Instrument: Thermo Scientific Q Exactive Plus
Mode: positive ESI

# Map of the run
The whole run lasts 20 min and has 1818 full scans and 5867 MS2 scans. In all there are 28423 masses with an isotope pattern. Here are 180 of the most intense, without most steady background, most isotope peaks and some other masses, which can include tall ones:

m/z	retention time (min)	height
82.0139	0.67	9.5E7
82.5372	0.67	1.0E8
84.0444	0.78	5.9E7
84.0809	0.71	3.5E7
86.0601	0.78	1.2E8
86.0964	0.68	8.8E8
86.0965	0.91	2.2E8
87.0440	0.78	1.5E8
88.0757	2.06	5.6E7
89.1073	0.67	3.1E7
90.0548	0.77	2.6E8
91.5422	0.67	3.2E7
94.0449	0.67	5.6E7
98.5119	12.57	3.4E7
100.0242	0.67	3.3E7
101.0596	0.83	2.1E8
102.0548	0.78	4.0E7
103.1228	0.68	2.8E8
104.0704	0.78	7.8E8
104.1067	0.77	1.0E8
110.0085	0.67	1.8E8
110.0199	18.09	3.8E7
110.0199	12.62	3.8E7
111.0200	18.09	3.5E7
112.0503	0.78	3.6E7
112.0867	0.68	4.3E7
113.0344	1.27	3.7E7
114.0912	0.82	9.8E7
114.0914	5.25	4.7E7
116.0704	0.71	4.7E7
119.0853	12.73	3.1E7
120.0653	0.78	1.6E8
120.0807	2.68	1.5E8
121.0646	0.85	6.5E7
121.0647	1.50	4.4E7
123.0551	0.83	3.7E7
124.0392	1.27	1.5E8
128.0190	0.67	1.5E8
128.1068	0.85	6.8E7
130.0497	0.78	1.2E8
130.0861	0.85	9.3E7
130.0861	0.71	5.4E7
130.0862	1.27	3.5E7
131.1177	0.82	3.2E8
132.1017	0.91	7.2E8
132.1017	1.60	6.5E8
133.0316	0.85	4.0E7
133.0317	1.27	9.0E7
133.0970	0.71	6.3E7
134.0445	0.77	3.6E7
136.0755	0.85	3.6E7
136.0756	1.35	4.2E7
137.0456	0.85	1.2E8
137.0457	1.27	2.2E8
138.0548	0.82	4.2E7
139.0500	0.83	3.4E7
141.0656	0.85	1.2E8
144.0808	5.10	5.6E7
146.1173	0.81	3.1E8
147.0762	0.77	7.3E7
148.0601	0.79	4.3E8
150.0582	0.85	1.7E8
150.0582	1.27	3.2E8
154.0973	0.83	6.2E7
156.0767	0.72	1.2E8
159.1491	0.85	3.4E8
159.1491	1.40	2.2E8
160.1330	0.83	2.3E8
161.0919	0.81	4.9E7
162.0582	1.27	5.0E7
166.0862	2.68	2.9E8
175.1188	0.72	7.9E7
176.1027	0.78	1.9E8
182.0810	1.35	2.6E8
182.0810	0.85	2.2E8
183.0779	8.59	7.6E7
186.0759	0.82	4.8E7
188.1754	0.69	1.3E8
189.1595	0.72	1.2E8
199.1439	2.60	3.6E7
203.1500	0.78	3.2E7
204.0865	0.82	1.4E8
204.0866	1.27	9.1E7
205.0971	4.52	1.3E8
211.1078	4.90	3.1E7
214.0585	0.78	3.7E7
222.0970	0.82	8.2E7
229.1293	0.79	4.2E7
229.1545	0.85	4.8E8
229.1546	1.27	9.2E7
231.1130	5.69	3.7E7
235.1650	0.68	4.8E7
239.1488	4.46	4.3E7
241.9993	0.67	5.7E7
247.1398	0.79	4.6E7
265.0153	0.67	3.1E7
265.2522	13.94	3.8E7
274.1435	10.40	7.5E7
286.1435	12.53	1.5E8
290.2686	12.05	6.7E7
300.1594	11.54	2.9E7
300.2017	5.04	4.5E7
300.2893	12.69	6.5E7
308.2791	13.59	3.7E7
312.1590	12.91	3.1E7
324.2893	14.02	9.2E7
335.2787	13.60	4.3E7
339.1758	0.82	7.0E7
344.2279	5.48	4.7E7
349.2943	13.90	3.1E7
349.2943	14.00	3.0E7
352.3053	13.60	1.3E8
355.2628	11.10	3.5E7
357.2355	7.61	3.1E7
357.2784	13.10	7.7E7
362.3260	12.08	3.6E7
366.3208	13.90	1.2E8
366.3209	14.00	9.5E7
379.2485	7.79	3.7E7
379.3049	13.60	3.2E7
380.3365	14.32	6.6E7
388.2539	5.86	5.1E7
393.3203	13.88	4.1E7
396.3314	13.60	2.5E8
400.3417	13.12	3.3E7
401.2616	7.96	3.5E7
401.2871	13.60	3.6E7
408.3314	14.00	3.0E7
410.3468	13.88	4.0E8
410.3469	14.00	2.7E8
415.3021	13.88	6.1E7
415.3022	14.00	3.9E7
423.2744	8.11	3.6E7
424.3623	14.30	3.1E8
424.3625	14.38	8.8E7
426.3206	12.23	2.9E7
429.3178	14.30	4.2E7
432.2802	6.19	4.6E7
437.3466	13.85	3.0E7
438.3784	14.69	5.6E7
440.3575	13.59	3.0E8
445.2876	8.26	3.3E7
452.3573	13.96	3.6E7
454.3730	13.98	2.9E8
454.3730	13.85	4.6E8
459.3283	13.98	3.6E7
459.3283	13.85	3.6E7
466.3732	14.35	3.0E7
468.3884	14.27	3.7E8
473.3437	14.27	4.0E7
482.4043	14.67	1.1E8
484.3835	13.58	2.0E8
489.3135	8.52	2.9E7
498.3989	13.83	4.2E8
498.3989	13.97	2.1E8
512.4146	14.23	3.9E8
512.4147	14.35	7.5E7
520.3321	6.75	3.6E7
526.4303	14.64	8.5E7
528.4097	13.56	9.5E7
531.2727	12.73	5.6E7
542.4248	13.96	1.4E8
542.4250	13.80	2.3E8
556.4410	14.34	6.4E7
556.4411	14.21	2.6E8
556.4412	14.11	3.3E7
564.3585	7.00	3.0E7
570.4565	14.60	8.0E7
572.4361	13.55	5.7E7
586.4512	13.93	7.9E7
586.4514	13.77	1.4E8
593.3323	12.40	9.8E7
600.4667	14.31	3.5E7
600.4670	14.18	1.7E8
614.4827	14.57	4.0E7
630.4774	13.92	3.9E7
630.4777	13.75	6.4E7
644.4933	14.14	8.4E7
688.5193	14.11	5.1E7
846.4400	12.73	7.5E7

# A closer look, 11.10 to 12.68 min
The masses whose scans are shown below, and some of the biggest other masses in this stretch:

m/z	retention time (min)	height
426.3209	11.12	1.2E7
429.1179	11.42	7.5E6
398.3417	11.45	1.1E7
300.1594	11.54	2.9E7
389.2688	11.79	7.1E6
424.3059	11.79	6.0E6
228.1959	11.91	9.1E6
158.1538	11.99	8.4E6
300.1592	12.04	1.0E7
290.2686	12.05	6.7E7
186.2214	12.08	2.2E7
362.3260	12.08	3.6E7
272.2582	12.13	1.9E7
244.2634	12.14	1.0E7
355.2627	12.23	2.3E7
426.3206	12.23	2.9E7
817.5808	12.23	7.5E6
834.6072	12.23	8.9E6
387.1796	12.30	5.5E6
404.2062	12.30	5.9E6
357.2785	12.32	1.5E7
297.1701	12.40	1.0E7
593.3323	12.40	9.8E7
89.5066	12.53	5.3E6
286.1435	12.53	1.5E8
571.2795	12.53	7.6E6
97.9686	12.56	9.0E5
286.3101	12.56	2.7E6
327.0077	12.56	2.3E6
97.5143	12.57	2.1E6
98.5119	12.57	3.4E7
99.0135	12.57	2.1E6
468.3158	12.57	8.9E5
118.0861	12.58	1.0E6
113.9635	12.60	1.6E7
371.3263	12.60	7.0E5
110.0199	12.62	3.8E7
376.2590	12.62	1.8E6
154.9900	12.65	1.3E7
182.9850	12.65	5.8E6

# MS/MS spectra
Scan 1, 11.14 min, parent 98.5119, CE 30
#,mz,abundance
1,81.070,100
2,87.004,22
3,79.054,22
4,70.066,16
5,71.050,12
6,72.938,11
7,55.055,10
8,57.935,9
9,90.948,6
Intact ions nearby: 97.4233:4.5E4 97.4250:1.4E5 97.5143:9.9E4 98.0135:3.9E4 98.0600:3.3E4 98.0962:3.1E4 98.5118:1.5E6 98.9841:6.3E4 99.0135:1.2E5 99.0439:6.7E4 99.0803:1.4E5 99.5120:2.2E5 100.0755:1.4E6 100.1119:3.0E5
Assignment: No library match. No confident formula.

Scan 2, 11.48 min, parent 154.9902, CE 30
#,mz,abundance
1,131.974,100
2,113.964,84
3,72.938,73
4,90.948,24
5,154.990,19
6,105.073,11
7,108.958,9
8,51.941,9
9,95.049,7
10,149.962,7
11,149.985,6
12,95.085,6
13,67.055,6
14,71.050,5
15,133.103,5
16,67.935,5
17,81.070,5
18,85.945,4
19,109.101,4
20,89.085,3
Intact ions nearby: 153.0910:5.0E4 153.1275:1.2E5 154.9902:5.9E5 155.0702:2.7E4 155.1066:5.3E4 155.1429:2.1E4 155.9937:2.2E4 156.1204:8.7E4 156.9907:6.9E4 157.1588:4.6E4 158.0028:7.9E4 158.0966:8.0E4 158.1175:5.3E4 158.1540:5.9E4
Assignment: Likely inorganic or metal-containing ion. Estimated probability 0.80.

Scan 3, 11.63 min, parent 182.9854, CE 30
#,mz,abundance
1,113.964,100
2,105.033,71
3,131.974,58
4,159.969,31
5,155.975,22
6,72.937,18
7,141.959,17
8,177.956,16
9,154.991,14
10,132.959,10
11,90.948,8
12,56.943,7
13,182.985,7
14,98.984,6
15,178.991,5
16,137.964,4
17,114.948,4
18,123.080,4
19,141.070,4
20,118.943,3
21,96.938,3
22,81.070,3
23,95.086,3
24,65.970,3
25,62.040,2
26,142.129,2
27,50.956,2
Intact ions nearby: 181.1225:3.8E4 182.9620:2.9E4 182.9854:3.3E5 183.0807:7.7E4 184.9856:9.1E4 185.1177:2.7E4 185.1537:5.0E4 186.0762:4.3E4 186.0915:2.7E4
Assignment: Likely inorganic or metal-containing ion. Estimated probability 0.80.

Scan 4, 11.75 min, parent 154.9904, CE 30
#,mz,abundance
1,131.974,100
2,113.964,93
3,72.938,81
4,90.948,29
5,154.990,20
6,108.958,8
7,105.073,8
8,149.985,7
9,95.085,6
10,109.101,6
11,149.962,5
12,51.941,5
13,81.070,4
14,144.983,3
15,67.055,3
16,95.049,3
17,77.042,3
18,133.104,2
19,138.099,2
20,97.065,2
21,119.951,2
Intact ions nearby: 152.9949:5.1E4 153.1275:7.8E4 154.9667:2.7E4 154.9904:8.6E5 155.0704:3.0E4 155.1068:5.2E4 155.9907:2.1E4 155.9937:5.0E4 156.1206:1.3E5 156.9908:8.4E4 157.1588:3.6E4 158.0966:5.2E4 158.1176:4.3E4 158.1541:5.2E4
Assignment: Likely inorganic or metal-containing ion. Estimated probability 0.80.

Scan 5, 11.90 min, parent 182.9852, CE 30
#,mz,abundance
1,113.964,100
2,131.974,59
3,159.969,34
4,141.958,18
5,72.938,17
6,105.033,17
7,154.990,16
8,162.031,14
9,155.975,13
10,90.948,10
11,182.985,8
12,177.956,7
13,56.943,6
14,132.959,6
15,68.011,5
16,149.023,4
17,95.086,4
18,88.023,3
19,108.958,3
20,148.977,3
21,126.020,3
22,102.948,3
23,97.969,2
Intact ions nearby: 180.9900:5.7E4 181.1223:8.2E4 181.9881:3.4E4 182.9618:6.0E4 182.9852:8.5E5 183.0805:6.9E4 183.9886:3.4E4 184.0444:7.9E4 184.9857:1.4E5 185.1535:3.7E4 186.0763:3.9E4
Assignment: Likely inorganic or metal-containing ion. Estimated probability 0.80.

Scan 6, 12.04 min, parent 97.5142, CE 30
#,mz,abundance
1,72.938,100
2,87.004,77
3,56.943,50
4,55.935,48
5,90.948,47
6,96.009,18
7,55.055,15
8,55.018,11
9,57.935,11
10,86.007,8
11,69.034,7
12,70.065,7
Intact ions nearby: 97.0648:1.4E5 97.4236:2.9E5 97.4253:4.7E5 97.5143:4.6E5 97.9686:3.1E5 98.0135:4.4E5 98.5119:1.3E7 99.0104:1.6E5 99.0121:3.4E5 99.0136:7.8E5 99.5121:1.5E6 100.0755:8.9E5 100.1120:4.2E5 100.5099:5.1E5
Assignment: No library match. No confident formula. The spectrum may be mixed.

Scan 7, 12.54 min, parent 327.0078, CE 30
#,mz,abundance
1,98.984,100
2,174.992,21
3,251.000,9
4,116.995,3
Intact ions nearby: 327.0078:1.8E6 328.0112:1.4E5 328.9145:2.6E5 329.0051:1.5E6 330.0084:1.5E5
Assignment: Best ion formula, uncertain: C9H19Cl3O4P+. Estimated probability 0.80.
Structure candidates for C9H18Cl3O4P [M+H]+, most likely first: Tris(2-chloropropyl) phosphate, CC(Cl)COP(=O)(OCC(C)Cl)OCC(C)Cl, p=0.19 | Tris(1-chloro-2-propyl)phosphate, CC(CCl)OP(=O)(OC(C)CCl)OC(C)CCl, p=0.17 | bis(1-chloropropan-2-yl) 2-chloropropyl phosphate, CC(Cl)COP(=O)(OC(C)CCl)OC(C)CCl, p=0.06 | 1-chloropropan-2-yl bis(2-chloropropyl) phosphate, CC(Cl)COP(=O)(OCC(C)Cl)OC(C)CCl, p=0.04 | Tris(3-chloropropyl) phosphate, O=P(OCCCCl)(OCCCCl)OCCCCl, p=0.04 | something else, p=0.50

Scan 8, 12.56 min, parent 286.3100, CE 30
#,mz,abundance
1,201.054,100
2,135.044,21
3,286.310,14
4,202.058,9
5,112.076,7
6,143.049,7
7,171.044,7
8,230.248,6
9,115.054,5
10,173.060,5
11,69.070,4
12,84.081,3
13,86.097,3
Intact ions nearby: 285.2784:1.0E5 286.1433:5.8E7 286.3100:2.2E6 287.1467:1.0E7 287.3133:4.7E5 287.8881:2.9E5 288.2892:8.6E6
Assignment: The ion is C18H40NO+. A better scan would help confirm this. Much of the strong signal is not assigned to this ion. The spectrum may be mixed.

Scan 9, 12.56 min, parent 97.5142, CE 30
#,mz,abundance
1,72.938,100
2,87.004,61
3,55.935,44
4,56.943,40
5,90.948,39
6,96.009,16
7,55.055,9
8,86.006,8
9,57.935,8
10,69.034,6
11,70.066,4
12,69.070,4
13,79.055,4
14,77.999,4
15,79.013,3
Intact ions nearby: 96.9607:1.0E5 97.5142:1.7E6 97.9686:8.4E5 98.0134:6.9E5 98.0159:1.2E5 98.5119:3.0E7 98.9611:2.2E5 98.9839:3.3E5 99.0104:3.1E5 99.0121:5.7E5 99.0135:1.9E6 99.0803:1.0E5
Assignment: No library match. No confident formula. The spectrum may be mixed.

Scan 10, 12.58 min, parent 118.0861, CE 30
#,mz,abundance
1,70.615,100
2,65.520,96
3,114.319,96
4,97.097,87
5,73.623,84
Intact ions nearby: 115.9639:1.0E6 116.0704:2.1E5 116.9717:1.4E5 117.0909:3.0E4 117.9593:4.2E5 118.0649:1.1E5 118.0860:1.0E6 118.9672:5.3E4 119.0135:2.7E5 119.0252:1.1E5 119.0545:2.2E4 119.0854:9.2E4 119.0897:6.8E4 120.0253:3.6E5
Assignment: Best ion formula, uncertain: C5H12NO2+. A better scan would help confirm this. Much of the strong signal is not assigned to this ion.

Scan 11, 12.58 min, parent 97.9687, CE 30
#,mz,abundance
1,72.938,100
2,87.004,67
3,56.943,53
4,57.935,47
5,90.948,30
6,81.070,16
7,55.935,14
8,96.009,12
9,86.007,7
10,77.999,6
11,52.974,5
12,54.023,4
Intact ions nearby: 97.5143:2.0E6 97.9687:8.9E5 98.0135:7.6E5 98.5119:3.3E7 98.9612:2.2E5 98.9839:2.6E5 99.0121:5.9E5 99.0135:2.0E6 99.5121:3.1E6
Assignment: Likely inorganic or metal-containing ion. Estimated probability 0.80. The spectrum may be mixed.

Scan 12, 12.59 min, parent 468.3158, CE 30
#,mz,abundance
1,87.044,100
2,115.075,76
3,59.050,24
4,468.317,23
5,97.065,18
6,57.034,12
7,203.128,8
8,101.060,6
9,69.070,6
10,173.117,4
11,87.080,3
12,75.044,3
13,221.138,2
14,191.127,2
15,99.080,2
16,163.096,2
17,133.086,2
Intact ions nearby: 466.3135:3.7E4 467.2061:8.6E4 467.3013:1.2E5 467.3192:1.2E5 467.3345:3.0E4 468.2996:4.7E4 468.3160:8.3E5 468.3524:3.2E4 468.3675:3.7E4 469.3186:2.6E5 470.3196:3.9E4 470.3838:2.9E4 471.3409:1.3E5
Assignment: Ion C22H46NO9+, likely [M+NH4]+ of C22H42O9; structure open. Estimated probability 0.73.
Peaks: 57.034 C3H5O+ | 59.050 C3H7O+ | 69.070 C5H9+ | 87.044 C4H7O2+ | 97.065 C6H9O+ | 101.060 C5H9O2+ | 115.075 C6H11O2+ | 203.128 C10H19O4+ | 468.317 precursor

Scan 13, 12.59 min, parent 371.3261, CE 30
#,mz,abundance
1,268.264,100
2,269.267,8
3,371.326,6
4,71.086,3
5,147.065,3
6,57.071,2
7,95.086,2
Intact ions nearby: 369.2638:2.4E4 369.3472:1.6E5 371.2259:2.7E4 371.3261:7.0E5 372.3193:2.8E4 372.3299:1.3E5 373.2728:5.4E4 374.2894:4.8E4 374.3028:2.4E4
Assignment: The ion is C21H43N2O3+. Estimated probability 1.00.
Peaks: 268.264 C17H34NO+ | 371.326 precursor

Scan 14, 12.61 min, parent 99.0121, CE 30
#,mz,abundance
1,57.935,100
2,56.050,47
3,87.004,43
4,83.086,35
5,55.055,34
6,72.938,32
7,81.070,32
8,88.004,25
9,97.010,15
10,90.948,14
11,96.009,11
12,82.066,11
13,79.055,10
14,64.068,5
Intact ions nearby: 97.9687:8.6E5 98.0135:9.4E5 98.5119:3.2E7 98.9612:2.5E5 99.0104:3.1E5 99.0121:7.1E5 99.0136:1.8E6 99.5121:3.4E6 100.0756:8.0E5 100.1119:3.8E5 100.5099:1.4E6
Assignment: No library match. No confident formula. The spectrum may be mixed.

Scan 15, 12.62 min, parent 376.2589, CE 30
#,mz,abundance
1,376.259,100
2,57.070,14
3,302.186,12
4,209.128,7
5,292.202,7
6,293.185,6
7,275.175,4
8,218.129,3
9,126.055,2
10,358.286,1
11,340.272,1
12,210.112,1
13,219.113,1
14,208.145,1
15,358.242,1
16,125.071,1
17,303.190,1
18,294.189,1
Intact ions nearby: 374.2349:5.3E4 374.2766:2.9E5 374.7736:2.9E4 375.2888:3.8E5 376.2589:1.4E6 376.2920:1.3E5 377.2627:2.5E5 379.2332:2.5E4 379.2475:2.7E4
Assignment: The ion is C21H34N3O3+. Estimated probability 0.97. Likely class: Benzene and substituted derivatives.
Peaks: 57.070 C4H9+ | 125.071 C6H9N2O+ | 126.055 C6H8NO2+ | 208.145 C11H18N3O+ | 209.128 C11H17N2O2+ | 210.112 C11H16NO3+ | 218.129 C12H16N3O+ | 219.113 C12H15N2O2+ | 275.175 C16H23N2O2+ | 292.202 C16H26N3O2+ (loss of C5H8O) | 293.185 C16H25N2O3+ (loss of C5H9N) | 302.186 C17H24N3O2+ (loss of C4H10O) | 376.259 precursor

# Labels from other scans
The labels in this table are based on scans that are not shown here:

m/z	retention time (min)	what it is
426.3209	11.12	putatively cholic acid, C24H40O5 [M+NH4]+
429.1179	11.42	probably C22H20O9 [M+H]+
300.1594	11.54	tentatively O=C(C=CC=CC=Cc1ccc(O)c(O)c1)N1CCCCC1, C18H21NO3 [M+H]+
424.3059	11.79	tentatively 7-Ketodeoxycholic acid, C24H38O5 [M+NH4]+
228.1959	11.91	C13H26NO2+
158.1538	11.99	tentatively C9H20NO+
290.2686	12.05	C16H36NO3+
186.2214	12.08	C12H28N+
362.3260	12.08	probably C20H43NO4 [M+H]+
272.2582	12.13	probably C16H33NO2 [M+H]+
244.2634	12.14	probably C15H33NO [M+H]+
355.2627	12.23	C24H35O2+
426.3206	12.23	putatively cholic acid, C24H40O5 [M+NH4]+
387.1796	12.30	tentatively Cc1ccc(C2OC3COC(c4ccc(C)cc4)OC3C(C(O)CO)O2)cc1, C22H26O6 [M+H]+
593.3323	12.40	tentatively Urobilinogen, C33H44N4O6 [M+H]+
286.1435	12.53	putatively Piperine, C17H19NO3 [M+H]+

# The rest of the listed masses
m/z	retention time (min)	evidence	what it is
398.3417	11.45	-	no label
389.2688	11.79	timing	probably [M+H-H2O]+ of the molecule that gives 424.3059 (tentatively 7-Ketodeoxycholic acid)
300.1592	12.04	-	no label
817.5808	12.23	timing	probably [2M+H]+ of the molecule that gives 426.3206 (putatively cholic acid)
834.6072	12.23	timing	probably [2M+NH4]+ of the molecule that gives 426.3206 (putatively cholic acid)
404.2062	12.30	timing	probably [M+NH4]+ of the molecule that gives 387.1796 (C22H26O6)
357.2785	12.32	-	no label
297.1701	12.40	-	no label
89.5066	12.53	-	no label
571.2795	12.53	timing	probably [2M+H]+ of the molecule that gives 286.1435 (putatively Piperine)
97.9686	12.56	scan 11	probably an inorganic or metal-containing ion
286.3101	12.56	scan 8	probably C18H40NO+ (the spectrum may be mixed)
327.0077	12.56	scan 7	tentatively C9H19Cl3O4P+
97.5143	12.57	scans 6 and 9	no label
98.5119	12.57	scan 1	no label
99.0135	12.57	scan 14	no label
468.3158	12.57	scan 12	probably C22H42O9 [M+NH4]+
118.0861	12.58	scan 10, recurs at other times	tentatively C5H12NO2+ (the spectrum may be mixed) (perhaps background, or a peak's tail)
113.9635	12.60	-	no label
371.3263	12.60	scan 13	C21H43N2O3+
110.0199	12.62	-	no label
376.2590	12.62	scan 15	C21H34N3O3+
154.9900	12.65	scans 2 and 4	probably an inorganic or metal-containing ion
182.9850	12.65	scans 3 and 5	probably an inorganic or metal-containing ion

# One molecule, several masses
- At 11.79 min, 2 masses probably come from one molecule, tentatively 7-Ketodeoxycholic acid (C24H38O5): 424.3059 [M+NH4]+ and 389.2688 [M+H-H2O]+.
- At 12.23 min, 3 masses probably come from one molecule, putatively cholic acid (C24H40O5): 426.3206 [M+NH4]+, 817.5808 [2M+H]+ and 834.6072 [2M+NH4]+.
- At 12.30 min, 2 masses probably come from one molecule, tentatively Cc1ccc(C2OC3COC(c4ccc(C)cc4)OC3C(C(O)CO)O2)cc1 (C22H26O6): 387.1796 [M+H]+ and 404.2062 [M+NH4]+.
- At 12.53 min, 2 masses probably come from one molecule, putatively Piperine (C17H19NO3): 286.1435 [M+H]+ and 571.2795 [2M+H]+.